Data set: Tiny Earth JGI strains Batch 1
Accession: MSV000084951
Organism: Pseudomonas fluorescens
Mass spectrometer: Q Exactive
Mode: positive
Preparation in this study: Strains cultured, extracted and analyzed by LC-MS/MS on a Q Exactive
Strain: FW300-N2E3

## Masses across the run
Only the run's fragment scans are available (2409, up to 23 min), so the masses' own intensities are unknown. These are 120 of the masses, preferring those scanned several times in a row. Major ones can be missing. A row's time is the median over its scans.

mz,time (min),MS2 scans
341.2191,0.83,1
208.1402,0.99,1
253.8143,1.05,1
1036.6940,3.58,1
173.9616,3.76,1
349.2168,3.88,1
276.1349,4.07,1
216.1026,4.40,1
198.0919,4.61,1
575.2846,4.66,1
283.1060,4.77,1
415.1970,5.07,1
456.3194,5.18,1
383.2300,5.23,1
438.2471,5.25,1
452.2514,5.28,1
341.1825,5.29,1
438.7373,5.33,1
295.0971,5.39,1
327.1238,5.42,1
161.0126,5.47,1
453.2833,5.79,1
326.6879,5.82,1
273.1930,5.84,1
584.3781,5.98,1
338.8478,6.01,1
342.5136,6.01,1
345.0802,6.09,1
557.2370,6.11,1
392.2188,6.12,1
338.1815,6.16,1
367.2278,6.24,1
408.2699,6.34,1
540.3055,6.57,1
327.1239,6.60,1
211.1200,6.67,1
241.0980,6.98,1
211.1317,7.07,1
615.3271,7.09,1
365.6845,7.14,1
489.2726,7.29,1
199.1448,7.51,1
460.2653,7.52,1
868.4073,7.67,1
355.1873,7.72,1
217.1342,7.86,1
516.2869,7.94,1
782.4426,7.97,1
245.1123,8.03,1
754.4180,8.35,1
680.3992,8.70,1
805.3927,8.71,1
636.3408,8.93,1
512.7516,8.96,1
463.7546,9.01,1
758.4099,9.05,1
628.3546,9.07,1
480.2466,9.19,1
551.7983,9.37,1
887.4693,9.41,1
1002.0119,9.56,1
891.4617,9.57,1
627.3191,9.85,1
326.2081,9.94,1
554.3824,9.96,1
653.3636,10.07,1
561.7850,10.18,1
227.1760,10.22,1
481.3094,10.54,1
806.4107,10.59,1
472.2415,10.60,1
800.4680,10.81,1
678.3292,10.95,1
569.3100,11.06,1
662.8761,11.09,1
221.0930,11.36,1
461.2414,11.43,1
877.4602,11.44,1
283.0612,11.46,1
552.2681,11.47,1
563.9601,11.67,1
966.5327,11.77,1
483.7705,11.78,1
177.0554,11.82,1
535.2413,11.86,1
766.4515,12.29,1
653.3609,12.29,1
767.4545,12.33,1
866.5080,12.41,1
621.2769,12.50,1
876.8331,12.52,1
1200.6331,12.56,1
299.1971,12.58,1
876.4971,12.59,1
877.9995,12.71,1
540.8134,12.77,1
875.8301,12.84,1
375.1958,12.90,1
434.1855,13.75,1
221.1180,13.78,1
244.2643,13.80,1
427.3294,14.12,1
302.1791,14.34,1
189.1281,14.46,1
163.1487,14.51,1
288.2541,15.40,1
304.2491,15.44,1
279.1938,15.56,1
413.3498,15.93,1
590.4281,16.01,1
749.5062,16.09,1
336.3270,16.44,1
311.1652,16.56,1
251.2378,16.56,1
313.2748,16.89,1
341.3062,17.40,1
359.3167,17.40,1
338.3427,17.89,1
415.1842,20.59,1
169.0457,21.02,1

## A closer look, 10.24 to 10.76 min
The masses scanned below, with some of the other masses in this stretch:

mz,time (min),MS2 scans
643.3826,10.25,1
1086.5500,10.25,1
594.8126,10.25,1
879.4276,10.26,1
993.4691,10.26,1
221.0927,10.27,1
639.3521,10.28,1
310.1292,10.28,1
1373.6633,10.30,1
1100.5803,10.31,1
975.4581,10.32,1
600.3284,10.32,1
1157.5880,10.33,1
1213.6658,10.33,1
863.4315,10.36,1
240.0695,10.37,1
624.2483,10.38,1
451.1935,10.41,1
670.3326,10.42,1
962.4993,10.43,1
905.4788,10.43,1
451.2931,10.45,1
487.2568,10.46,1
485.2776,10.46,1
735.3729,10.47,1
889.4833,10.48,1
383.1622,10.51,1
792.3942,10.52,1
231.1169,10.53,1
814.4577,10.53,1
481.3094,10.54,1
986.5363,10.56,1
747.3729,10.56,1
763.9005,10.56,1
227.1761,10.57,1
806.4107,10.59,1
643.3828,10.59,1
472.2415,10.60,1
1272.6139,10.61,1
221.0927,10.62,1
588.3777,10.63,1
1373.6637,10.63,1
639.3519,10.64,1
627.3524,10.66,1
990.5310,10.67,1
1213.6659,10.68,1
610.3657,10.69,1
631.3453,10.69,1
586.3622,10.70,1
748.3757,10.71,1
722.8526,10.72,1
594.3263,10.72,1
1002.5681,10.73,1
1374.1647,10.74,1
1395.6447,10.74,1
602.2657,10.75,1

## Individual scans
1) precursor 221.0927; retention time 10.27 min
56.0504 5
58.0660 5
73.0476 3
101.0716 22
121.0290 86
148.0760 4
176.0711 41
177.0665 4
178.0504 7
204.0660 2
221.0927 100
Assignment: Likely formula C11H12N2O3 ([M+H]+, ion C11H13N2O3+). Estimated probability 0.87.
Peak formulas, by exact mass:
- 56.0504 = C3H6N+
- 58.0660 = C3H8N+
- 101.0716 = C4H9N2O+
- 121.0290 = C7H5O2+
- 148.0760 = C9H10NO+ (loss of C2H3NO2)
- 176.0711 = C10H10NO2+ (loss of CH3NO)
- 177.0665 = C9H9N2O2+ (loss of C2H4O)
- 178.0504 = C9H8NO3+ (loss of C2H5N)
- 221.0927 = C11H13N2O3+ (precursor)
Candidates for C11H12N2O3 [M+H]+, with the chance of each:
- CC1OC(c2ccccc2O)=NC1C(N)=O (0.48)
- CC1N=C(O)C1NC(=O)c1ccccc1O (in silico) (0.05)
- none of these (0.47)

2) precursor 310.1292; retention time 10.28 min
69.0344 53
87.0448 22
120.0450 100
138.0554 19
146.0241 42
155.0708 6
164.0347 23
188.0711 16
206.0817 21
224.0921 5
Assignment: Likely formula C15H19NO6 ([M+H]+, ion C15H20NO6+). Estimated probability 0.99. Class: Benzene and substituted derivatives.
Peak formulas, by exact mass:
- 69.0344 = C4H5O+
- 87.0448 = C4H7O2+
- 120.0450 = C7H6NO+
- 138.0554 = C7H8NO2+
- 155.0708 = C8H11O3+
- 164.0347 = C8H6NO3+
- 188.0711 = C11H10NO2+
- 206.0817 = C11H12NO3+
- 224.0921 = C11H14NO4+ (loss of C4H6O2)
Candidates for C15H19NO6 [M+H]+, with the chance of each:
- CC(O)CC(=O)OC(C)CC(=O)Nc1ccccc1C(=O)O (in silico) (0.10)
- none of these (0.90)

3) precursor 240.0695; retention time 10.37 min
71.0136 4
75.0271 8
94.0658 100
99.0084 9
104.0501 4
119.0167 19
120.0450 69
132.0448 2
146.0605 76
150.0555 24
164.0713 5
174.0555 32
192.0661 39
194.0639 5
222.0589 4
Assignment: [M+H]+ of C11H13NO3S; best candidate, uncertain: Thiobutacin, CSC(CC(=O)c1ccccc1N)C(=O)O. Estimated probability 0.68.
Peak formulas, by exact mass:
- 75.0271 = C3H7S+
- 94.0658 = C6H8N+
- 99.0084 = C4H3O3+
- 104.0501 = C7H6N+
- 119.0167 = C4H7O2S+
- 120.0450 = C7H6NO+
- 146.0605 = C9H8NO+ (loss of C2H6O2S)
- 150.0555 = C8H8NO2+ (loss of C3H6OS)
- 164.0713 = C9H10NO2+ (loss of C2H4OS)
- 174.0555 = C10H8NO2+
- 192.0661 = C10H10NO3+ (loss of CH4S)
- 194.0639 = C10H12NOS+ (loss of CH2O2)
- 222.0589 = C11H12NO2S+ (loss of H2O)
Candidates for C11H13NO3S [M+H]+, with the chance of each:
- Thiobutacin, CSC(CC(=O)c1ccccc1N)C(=O)O (0.68)
- 4-anilino-2-methylsulfanyl-4-oxobutanoic acid, CSC(CC(=O)Nc1ccccc1)C(=O)O (0.06)
- none of these (0.26)

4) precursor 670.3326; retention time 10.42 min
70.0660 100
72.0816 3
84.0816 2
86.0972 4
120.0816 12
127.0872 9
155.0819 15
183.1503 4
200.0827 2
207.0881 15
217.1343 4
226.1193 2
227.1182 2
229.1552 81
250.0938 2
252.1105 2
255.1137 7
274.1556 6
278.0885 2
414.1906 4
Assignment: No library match. No confident formula. Small ions: 155.0819 C7H11N2O2+, 127.0872 C6H11N2O+, 120.0816 C8H10N+.

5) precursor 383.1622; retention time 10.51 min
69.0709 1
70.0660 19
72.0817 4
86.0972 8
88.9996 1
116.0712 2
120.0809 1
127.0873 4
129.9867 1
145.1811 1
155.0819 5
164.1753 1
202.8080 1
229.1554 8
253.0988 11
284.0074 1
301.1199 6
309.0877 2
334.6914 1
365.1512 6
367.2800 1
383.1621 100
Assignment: Likely formula C16H28N2O5S ([M+Na]+, ion C16H28N2NaO5S+). Another ion of the same compound would help confirm this. Estimated probability 0.86.
Peak formulas, by exact mass:
- 69.0709 = C5H9+
- 70.0660 = C4H8N+
- 72.0817 = C4H10N+
- 86.0972 = C5H12N+
- 88.9996 = C4H2NaO+
- 116.0712 = C5H10NO2+
- 120.0809 = C8H10N+
- 127.0873 = C6H11N2O+
- 155.0819 = C7H11N2O2+
- 229.1554 = C11H21N2O3+
- 253.0988 = C10H18N2NaO2S+
- 301.1199 = C11H22N2NaO4S+ (loss of C5H6O)
- 365.1512 = C16H26N2NaO4S+ (loss of H2O)
- 383.1621 = C16H28N2NaO5S+ (precursor)

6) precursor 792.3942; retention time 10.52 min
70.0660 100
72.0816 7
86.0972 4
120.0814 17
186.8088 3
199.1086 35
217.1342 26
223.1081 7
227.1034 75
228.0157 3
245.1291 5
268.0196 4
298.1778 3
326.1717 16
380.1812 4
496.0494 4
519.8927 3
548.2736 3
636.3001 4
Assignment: Likely formula C40H53N7O10 ([M+H]+, ion C40H54N7O10+). Estimated probability 0.88. Class: Polypeptides.
Peak formulas, by exact mass:
- 70.0660 = C4H8N+
- 72.0816 = C4H10N+
- 120.0814 = C8H10N+
- 199.1086 = C9H15N2O3+
- 217.1342 = C13H17N2O+
- 223.1081 = C11H15N2O3+
- 227.1034 = C10H15N2O4+
- 245.1291 = C14H17N2O2+
- 326.1717 = C15H24N3O5+
- 496.0494 = C19H10N7O10+
Candidates for C40H53N7O10 [M+H]+, with the chance of each:
- CC(C)C(NC(=O)C(CCC(=O)O)NC(=O)C1CCCN1C(=O)C(Cc1ccccc1)NC(=O)C1CCCN1)C(=O)NC(Cc1ccccc1)C(=O)NCC(=O)O (in silico) (0.13)
- none of these (0.87)

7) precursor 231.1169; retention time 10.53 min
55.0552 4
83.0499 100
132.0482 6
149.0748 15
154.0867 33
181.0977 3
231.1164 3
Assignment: Ion formula C10H19N2O2S+; adduct and structure open. Estimated probability 0.96.
Peak formulas, by exact mass:
- 83.0499 = C5H7O+
- 132.0482 = C5H10NOS+ (loss of C5H9NO)
- 149.0748 = C5H13N2OS+ (loss of C5H6O)
- 154.0867 = C8H12NO2+ (loss of C2H7NS)
- 231.1164 = C10H19N2O2S+ (precursor)

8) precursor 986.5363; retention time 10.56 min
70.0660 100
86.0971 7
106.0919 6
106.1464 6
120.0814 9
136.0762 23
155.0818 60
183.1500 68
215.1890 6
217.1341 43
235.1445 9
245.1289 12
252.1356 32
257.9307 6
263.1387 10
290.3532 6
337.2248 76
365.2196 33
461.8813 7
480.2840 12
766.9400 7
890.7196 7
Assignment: [M+H]+ of C51H71N9O11; a weak lead is CCC(C)C(NC(=O)C1CCCN1C(=O)CNC(=O)C1CCCN1C(=O)C(Cc1ccccc1)NC(=O)C1CCCN1C(=O)C(Cc1ccc(O)cc1)NC(=O)C(N)C(C)C)C(=O)N1CCCC1C(=O)O or something close to it. Estimated probability 0.52.
Peak formulas, by exact mass:
- 70.0660 = C4H8N+
- 86.0971 = C5H12N+
- 120.0814 = C8H10N+
- 136.0762 = C8H10NO+
- 155.0818 = C7H11N2O2+
- 183.1500 = C10H19N2O+
- 217.1341 = C13H17N2O+
- 235.1445 = C13H19N2O2+
- 245.1289 = C14H17N2O2+
- 252.1356 = C12H18N3O3+
- 263.1387 = C12H17N5O2+•
- 337.2248 = C17H29N4O3+
- 365.2196 = C18H29N4O4+
Candidates for C51H71N9O11 [M+H]+, with the chance of each:
- CCC(C)C(NC(=O)C1CCCN1C(=O)CNC(=O)C1CCCN1C(=O)C(Cc1ccccc1)NC(=O)C1CCCN1C(=O)C(Cc1ccc(O)cc1)NC(=O)C(N)C(C)C)C(=O)N1CCCC1C(=O)O (0.35)
- none of these (0.65)

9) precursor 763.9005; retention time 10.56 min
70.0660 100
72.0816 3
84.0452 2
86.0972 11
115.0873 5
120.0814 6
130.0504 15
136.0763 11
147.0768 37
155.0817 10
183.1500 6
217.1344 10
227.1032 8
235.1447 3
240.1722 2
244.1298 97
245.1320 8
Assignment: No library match. No confident formula. Small ions: 155.0817 C7H11N2O2+, 147.0768 C5H11N2O3+, 136.0763 C8H10NO+, 130.0504 C5H8NO3+, 120.0814 C8H10N+, 115.0873 C5H11N2O+, 86.0972 C5H12N+.

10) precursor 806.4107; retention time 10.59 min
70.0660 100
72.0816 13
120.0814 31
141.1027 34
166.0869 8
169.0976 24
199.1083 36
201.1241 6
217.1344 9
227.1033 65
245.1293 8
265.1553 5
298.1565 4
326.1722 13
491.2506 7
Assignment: [M+H]+ of C41H55N7O10; a weak lead is CC(N)C(=O)N1CCCC1C(=O)NC(Cc1ccccc1)C(=O)N1CCCC1C(=O)NC(CCC(=O)O)C(=O)NC(C(=O)NC(Cc1ccccc1)C(=O)O)C(C)C or something close to it. Estimated probability 0.69. Class: Carboxylic acids and derivatives.
Peak formulas, by exact mass:
- 70.0660 = C4H8N+
- 72.0816 = C4H10N+
- 120.0814 = C8H10N+
- 141.1027 = C7H13N2O+
- 166.0869 = C9H12NO2+
- 169.0976 = C8H13N2O2+
- 199.1083 = C9H15N2O3+
- 201.1241 = C9H17N2O3+
- 217.1344 = C13H17N2O+
- 227.1033 = C10H15N2O4+
- 245.1293 = C14H17N2O2+
- 265.1553 = C14H21N2O3+
- 298.1565 = C17H20N3O2+
- 326.1722 = C15H24N3O5+

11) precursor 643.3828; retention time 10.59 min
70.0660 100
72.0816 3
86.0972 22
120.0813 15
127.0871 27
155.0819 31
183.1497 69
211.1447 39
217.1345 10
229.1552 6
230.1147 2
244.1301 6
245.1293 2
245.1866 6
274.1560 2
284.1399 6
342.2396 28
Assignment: Likely formula C33H50N6O7 ([M+H]+, ion C33H51N6O7+). Estimated probability 0.97.
Peak formulas, by exact mass:
- 70.0660 = C4H8N+
- 86.0972 = C5H12N+
- 120.0813 = C8H10N+
- 127.0871 = C6H11N2O+
- 155.0819 = C7H11N2O2+
- 183.1497 = C10H19N2O+
- 211.1447 = C11H19N2O2+
- 217.1345 = C13H17N2O+
- 229.1552 = C11H21N2O3+
- 244.1301 = C10H18N3O4+
- 245.1866 = C12H25N2O3+
- 284.1399 = C16H18N3O2+
- 342.2396 = C17H32N3O4+
Candidates for C33H50N6O7 [M+H]+, with the chance of each:
- CCC(C)C(NC(=O)C(NC(=O)C1CCCN1C(=O)C(Cc1ccccc1)NC(=O)C1CCCN1C(=O)CN)C(C)CC)C(=O)O (0.20)
- CCC(C)C(NC(=O)C1CCCN1C(=O)C(Cc1ccccc1)NC(=O)C1CCCN1C(=O)CN)C(=O)NC(CC(C)C)C(=O)O (0.08)
- none of these (0.72)

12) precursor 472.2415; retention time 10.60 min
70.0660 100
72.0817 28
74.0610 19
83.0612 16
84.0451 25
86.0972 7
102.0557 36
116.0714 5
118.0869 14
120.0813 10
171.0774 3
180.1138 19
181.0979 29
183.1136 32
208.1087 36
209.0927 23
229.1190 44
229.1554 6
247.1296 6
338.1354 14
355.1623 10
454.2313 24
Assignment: Likely formula C20H33N5O8 ([M+H]+, ion C20H34N5O8+). Estimated probability 0.98.
Peak formulas, by exact mass:
- 70.0660 = C4H8N+
- 72.0817 = C4H10N+
- 74.0610 = C3H8NO+
- 83.0612 = C4H7N2+
- 84.0451 = C4H6NO+
- 86.0972 = C5H12N+
- 102.0557 = C4H8NO2+
- 116.0714 = C5H10NO2+
- 118.0869 = C5H12NO2+
- 120.0813 = C8H10N+
- 180.1138 = C9H14N3O+
- 181.0979 = C9H13N2O2+
- 183.1136 = C9H15N2O2+
- 208.1087 = C10H14N3O2+
- 209.0927 = C10H13N2O3+
- 229.1190 = C10H17N2O4+
- 229.1554 = C11H21N2O3+
- 247.1296 = C10H19N2O5+
- 338.1354 = C15H20N3O6+
- 355.1623 = C15H23N4O6+
- 454.2313 = C20H32N5O7+ (loss of H2O)
Candidates for C20H33N5O8 [M+H]+, with the chance of each:
- CC(C)C(NC(=O)C(CCC(=O)O)NC(=O)C1CCCN1C(=O)C(N)CCC(N)=O)C(=O)O (in silico) (0.12)
- none of these (0.88)

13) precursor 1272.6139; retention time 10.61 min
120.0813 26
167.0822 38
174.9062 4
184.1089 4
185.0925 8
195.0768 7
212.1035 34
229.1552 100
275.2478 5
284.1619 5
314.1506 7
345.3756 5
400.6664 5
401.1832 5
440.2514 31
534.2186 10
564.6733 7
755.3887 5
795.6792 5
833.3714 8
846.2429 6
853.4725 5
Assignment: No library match. No confident formula. Small ions: 167.0822 C8H11N2O2+, 120.0813 C8H10N+. Commonly read as 120.0813 (phenylalanine immonium), though other structures fit.

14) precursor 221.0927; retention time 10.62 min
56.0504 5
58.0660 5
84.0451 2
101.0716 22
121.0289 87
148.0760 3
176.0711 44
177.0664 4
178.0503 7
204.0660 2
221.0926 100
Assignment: Likely formula C11H12N2O3 ([M+H]+, ion C11H13N2O3+). Estimated probability 0.87.
Peak formulas, by exact mass:
- 56.0504 = C3H6N+
- 58.0660 = C3H8N+
- 101.0716 = C4H9N2O+
- 121.0289 = C7H5O2+
- 176.0711 = C10H10NO2+ (loss of CH3NO)
- 177.0664 = C9H9N2O2+ (loss of C2H4O)
- 178.0503 = C9H8NO3+ (loss of C2H5N)
- 221.0926 = C11H13N2O3+ (precursor)
Candidates for C11H12N2O3 [M+H]+, with the chance of each:
- CC1OC(c2ccccc2O)=NC1C(N)=O (0.48)
- CC1N=C(O)C1NC(=O)c1ccccc1O (in silico) (0.05)
- none of these (0.47)

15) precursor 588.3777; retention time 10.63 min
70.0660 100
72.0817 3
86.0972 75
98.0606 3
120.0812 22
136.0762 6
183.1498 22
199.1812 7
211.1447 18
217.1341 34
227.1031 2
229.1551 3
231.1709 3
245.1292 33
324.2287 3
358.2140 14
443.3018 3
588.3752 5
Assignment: [M+H]+ of C31H49N5O6; a weak lead is CCC(C)C(NC(=O)C1CCCN1C(=O)C(N)Cc1ccccc1)C(=O)NC(CC(C)C)C(=O)NC(C(=O)O)C(C)C or something close to it. Estimated probability 0.53. Class: Polypeptides.
Peak formulas, by exact mass:
- 70.0660 = C4H8N+
- 86.0972 = C5H12N+
- 120.0812 = C8H10N+
- 136.0762 = C8H10NO+
- 183.1498 = C10H19N2O+
- 199.1812 = C11H23N2O+
- 211.1447 = C11H19N2O2+
- 217.1341 = C13H17N2O+
- 245.1292 = C14H17N2O2+
- 358.2140 = C20H28N3O3+
- 588.3752 = C31H50N5O6+ (precursor)

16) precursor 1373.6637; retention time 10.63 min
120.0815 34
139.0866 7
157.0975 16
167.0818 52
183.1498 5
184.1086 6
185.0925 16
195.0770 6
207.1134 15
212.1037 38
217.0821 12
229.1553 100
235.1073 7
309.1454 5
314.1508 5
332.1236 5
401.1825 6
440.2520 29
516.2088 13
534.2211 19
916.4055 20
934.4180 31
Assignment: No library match. No confident formula. Small ions: 167.0818 C8H11N2O2+, 157.0975 C7H13N2O2+, 120.0815 C8H10N+. Commonly read as 120.0815 (phenylalanine immonium), though other structures fit.

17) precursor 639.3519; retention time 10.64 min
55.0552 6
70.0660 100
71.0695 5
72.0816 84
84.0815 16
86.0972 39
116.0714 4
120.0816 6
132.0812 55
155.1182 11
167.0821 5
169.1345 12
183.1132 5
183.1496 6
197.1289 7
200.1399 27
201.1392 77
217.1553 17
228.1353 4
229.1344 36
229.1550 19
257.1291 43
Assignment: Likely formula C33H46N6O7 ([M+H]+, ion C33H47N6O7+). A better scan would help confirm this. Estimated probability 0.90.
Peak formulas, by exact mass:
- 55.0552 = C4H7+
- 70.0660 = C4H8N+
- 72.0816 = C4H10N+
- 84.0815 = C5H10N+
- 86.0972 = C5H12N+
- 120.0816 = C8H10N+
- 132.0812 = C9H10N+
- 155.1182 = C8H15N2O+
- 167.0821 = C8H11N2O2+
- 169.1345 = C9H17N2O+
- 183.1132 = C9H15N2O2+
- 183.1496 = C10H19N2O+
- 197.1289 = C10H17N2O2+
- 200.1399 = C9H18N3O2+
- 201.1392 = C13H17N2+
- 217.1553 = C10H21N2O3+
- 229.1344 = C14H17N2O+
- 229.1550 = C11H21N2O3+
- 257.1291 = C15H17N2O2+

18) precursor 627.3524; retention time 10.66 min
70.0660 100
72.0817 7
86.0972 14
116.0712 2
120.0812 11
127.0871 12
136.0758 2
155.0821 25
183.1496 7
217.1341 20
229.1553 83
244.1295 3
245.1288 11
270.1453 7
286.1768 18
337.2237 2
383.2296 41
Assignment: Likely Isoleucine, L-prolyl-phenylalanyl-prolylglycyl-prolyl-, CCC(C)C(NC(=O)C1CCCN1C(=O)CNC(=O)C1CCCN1C(=O)C(Cc1ccccc1)NC(=O)C1CCCN1)C(=O)O or a close isomer (C32H46N6O7, [M+H]+). Estimated probability 0.74.
Peak formulas, by exact mass:
- 70.0660 = C4H8N+
- 72.0817 = C4H10N+
- 86.0972 = C5H12N+
- 120.0812 = C8H10N+
- 127.0871 = C6H11N2O+
- 155.0821 = C7H11N2O2+
- 183.1496 = C10H19N2O+
- 217.1341 = C13H17N2O+
- 229.1553 = C11H21N2O3+
- 245.1288 = C14H17N2O2+
- 270.1453 = C12H20N3O4+
- 286.1768 = C13H24N3O4+
- 383.2296 = C18H31N4O5+

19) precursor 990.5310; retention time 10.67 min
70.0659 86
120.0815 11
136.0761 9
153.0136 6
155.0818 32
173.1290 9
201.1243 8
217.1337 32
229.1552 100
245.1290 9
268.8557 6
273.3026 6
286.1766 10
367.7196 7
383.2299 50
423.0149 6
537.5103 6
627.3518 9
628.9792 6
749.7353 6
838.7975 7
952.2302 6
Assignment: Likely formula C50H71N9O12 ([M+H]+, ion C50H72N9O12+). Estimated probability 0.87.
Peak formulas, by exact mass:
- 70.0659 = C4H8N+
- 120.0815 = C8H10N+
- 136.0761 = C8H10NO+
- 155.0818 = C7H11N2O2+
- 173.1290 = C8H17N2O2+
- 201.1243 = C9H17N2O3+
- 217.1337 = C13H17N2O+
- 229.1552 = C11H21N2O3+
- 245.1290 = C14H17N2O2+
- 273.3026 = C15H37N4+
- 286.1766 = C13H24N3O4+

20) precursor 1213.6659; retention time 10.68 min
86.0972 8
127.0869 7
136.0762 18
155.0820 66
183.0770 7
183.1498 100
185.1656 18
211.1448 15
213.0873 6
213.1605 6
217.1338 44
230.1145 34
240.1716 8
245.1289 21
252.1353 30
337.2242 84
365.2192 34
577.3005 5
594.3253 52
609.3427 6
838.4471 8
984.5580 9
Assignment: [M+H]+ of C61H88N12O14; a weak lead is CCC(C)C(NC(=O)C1CCCN1C(=O)CNC(=O)C1CCCN1C(=O)C(Cc1ccccc1)NC(=O)C1CCCN1C(=O)C(Cc1ccc(O)cc1)NC(=O)C(NC(=O)C(N)CC(C)C)C(C)C)C(=O)N1CCCC1C(=O)NC(CC(N)=O)C(=O)O or something close to it. Estimated probability 0.51.
Peak formulas, by exact mass:
- 86.0972 = C5H12N+
- 127.0869 = C6H11N2O+
- 136.0762 = C8H10NO+
- 155.0820 = C7H11N2O2+
- 183.0770 = C8H11N2O3+
- 183.1498 = C10H19N2O+
- 185.1656 = C10H21N2O+
- 211.1448 = C11H19N2O2+
- 213.0873 = C9H13N2O4+
- 213.1605 = C11H21N2O2+
- 217.1338 = C13H17N2O+
- 230.1145 = C9H16N3O4+
- 240.1716 = C12H22N3O2+
- 245.1289 = C14H17N2O2+
- 252.1353 = C12H18N3O3+
Candidates for C61H88N12O14 [M+H]+, with the chance of each:
- CCC(C)C(NC(=O)C1CCCN1C(=O)CNC(=O)C1CCCN1C(=O)C(Cc1ccccc1)NC(=O)C1CCCN1C(=O)C(Cc1ccc(O)cc1)NC(=O)C(NC(=O)C(N)CC(C)C)C(C)C)C(=O)N1CCCC1C(=O)NC(CC(N)=O)C(=O)O (0.29)
- none of these (0.71)

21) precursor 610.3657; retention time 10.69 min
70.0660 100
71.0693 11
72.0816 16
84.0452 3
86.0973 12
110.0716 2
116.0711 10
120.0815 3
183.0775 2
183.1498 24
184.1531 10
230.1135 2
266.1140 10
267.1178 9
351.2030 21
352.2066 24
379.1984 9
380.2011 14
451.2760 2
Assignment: Tentative composition C29H49N6O8+. The selected precursor is its M+1 isotope peak. Estimated probability 0.60.

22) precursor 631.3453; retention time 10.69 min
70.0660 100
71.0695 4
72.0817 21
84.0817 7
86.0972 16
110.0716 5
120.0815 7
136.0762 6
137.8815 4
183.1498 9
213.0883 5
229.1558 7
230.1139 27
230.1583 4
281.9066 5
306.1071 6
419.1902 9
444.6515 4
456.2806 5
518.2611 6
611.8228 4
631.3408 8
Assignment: Tentative composition C29H48N6NaO8+. Another ion of the same compound would help confirm this. Estimated probability 0.74.
Peak formulas, by exact mass:
- 70.0660 = C4H8N+
- 72.0817 = C4H10N+
- 84.0817 = C5H10N+
- 86.0972 = C5H12N+
- 110.0716 = C5H8N3+
- 120.0815 = C8H10N+
- 136.0762 = C8H10NO+
- 183.1498 = C10H19N2O+
- 229.1558 = C11H21N2O3+
- 230.1139 = C9H16N3O4+
- 306.1071 = C12H17N3NaO5+
- 419.1902 = C15H27N6O8+
- 456.2806 = C19H39N5NaO6+
- 518.2611 = C23H37N5NaO7+
- 631.3408 = C29H48N6NaO8+ (precursor)

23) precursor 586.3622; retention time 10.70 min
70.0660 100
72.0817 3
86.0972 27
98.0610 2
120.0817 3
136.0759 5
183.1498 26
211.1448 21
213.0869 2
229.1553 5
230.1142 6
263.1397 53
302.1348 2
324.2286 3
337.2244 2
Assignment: Ion formula C31H48N5O6+; adduct and structure open. Estimated probability 1.00.
Peak formulas, by exact mass:
- 70.0660 = C4H8N+
- 86.0972 = C5H12N+
- 136.0759 = C8H10NO+
- 183.1498 = C10H19N2O+
- 211.1448 = C11H19N2O2+
- 229.1553 = C11H21N2O3+
- 230.1142 = C9H16N3O4+
- 263.1397 = C14H19N2O3+

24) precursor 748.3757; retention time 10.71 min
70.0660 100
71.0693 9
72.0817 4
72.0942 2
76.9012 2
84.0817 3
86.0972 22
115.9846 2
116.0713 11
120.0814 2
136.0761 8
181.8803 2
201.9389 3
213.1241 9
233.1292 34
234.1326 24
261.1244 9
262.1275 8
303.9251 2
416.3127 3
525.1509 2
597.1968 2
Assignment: Tentative composition C39H51N6O9+. The selected precursor is its M+1 isotope peak. Estimated probability 0.50.

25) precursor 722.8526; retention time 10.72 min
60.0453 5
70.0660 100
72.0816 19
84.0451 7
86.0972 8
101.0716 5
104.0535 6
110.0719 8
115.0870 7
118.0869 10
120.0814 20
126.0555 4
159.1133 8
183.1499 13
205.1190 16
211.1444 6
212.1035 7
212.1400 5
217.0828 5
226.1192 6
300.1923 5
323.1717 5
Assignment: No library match. No confident formula. Small ions: 159.1133 C7H15N2O2+, 120.0814 C8H10N+, 118.0869 C5H12NO2+, 115.0870 C5H11N2O+, 110.0719 C5H8N3+, 86.0972 C5H12N+, 84.0451 C4H6NO+. Commonly read as 120.0814 (phenylalanine immonium), though other structures fit.

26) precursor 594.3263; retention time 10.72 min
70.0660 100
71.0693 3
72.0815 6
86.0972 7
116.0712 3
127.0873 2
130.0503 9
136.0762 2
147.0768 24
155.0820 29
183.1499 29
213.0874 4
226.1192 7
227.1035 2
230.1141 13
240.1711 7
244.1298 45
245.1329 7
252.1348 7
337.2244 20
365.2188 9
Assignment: [M+H]+ of C27H43N7O8; a weak lead is CCC(C)C(NC(=O)C1CCCN1C(=O)CNC(=O)C1CCCN1)C(=O)N1CCCC1C(=O)NC(CC(N)=O)C(=O)O or something close to it. Estimated probability 0.52.
Peak formulas, by exact mass:
- 70.0660 = C4H8N+
- 72.0815 = C4H10N+
- 86.0972 = C5H12N+
- 130.0503 = C5H8NO3+
- 147.0768 = C5H11N2O3+
- 155.0820 = C7H11N2O2+
- 183.1499 = C10H19N2O+
- 213.0874 = C9H13N2O4+
- 226.1192 = C10H16N3O3+
- 230.1141 = C9H16N3O4+
- 240.1711 = C12H22N3O2+
- 244.1298 = C10H18N3O4+
- 252.1348 = C12H18N3O3+
Candidates for C27H43N7O8 [M+H]+, with the chance of each:
- CCC(C)C(NC(=O)C1CCCN1C(=O)CNC(=O)C1CCCN1)C(=O)N1CCCC1C(=O)NC(CC(N)=O)C(=O)O (0.34)
- none of these (0.66)

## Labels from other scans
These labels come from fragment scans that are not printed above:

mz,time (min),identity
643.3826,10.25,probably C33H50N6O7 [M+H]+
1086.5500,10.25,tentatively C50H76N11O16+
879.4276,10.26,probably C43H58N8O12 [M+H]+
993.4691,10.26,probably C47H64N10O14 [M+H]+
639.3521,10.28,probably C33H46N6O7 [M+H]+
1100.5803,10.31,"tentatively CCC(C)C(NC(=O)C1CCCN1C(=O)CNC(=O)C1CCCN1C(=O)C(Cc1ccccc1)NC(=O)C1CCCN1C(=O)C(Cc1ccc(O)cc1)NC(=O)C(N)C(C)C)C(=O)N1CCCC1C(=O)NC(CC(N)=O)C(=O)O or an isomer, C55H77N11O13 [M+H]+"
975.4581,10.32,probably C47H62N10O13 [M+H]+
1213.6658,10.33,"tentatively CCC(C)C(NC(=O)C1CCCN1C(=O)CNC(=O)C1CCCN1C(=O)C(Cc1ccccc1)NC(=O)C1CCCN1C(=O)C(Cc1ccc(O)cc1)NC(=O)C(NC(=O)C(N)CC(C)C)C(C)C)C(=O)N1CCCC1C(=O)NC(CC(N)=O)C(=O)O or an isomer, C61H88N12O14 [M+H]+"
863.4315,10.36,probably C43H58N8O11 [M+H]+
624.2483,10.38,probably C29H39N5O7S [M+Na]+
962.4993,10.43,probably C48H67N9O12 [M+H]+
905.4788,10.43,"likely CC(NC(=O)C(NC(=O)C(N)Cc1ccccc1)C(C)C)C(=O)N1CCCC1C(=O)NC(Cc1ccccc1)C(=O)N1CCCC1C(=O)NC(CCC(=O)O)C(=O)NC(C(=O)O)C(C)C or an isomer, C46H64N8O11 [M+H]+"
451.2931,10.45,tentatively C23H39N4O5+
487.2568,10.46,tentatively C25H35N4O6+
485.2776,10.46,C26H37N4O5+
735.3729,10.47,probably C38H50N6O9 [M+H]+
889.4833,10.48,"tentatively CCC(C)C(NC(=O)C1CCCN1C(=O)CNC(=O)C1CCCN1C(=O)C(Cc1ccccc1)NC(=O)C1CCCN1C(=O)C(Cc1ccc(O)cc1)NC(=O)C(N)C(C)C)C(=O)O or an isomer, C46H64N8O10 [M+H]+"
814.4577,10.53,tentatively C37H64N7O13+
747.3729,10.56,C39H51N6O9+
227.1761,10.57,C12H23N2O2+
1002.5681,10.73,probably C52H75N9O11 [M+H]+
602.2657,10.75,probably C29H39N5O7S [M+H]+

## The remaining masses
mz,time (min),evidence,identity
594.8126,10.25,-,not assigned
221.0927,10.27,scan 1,probably C11H12N2O3 [M+H]+
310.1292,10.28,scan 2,probably C15H19NO6 [M+H]+
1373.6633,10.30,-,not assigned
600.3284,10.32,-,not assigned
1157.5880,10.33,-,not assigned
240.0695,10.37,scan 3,"tentatively Thiobutacin, C11H13NO3S [M+H]+"
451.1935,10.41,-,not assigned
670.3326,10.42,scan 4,not assigned
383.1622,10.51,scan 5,probably C16H28N2O5S [M+Na]+
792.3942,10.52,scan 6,probably C40H53N7O10 [M+H]+
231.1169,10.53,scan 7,C10H19N2O2S+
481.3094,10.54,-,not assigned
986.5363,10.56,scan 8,"tentatively CCC(C)C(NC(=O)C1CCCN1C(=O)CNC(=O)C1CCCN1C(=O)C(Cc1ccccc1)NC(=O)C1CCCN1C(=O)C(Cc1ccc(O)cc1)NC(=O)C(N)C(C)C)C(=O)N1CCCC1C(=O)O or an isomer, C51H71N9O11 [M+H]+"
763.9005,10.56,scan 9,not assigned
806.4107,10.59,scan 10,"tentatively CC(N)C(=O)N1CCCC1C(=O)NC(Cc1ccccc1)C(=O)N1CCCC1C(=O)NC(CCC(=O)O)C(=O)NC(C(=O)NC(Cc1ccccc1)C(=O)O)C(C)C or an isomer, C41H55N7O10 [M+H]+"
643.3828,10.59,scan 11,probably C33H50N6O7 [M+H]+
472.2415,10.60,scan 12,probably C20H33N5O8 [M+H]+
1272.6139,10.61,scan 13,not assigned
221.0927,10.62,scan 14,probably C11H12N2O3 [M+H]+
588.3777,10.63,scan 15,"tentatively CCC(C)C(NC(=O)C1CCCN1C(=O)C(N)Cc1ccccc1)C(=O)NC(CC(C)C)C(=O)NC(C(=O)O)C(C)C or an isomer, C31H49N5O6 [M+H]+"
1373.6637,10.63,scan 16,not assigned
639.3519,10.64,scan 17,probably C33H46N6O7 [M+H]+
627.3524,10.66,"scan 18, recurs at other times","likely Isoleucine, L-prolyl-phenylalanyl-prolylglycyl-prolyl- or an isomer, C32H46N6O7 [M+H]+ (perhaps background, or a peak's tail)"
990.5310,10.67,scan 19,probably C50H71N9O12 [M+H]+
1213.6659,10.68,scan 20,"tentatively CCC(C)C(NC(=O)C1CCCN1C(=O)CNC(=O)C1CCCN1C(=O)C(Cc1ccccc1)NC(=O)C1CCCN1C(=O)C(Cc1ccc(O)cc1)NC(=O)C(NC(=O)C(N)CC(C)C)C(C)C)C(=O)N1CCCC1C(=O)NC(CC(N)=O)C(=O)O or an isomer, C61H88N12O14 [M+H]+"
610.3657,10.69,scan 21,perhaps an isotope peak of C29H49N6O8+
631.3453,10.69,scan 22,tentatively C29H48N6NaO8+
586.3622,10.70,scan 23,C31H48N5O6+
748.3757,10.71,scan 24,perhaps an isotope peak of C39H51N6O9+
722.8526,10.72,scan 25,not assigned
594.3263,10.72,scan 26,"tentatively CCC(C)C(NC(=O)C1CCCN1C(=O)CNC(=O)C1CCCN1)C(=O)N1CCCC1C(=O)NC(CC(N)=O)C(=O)O or an isomer, C27H43N7O8 [M+H]+"
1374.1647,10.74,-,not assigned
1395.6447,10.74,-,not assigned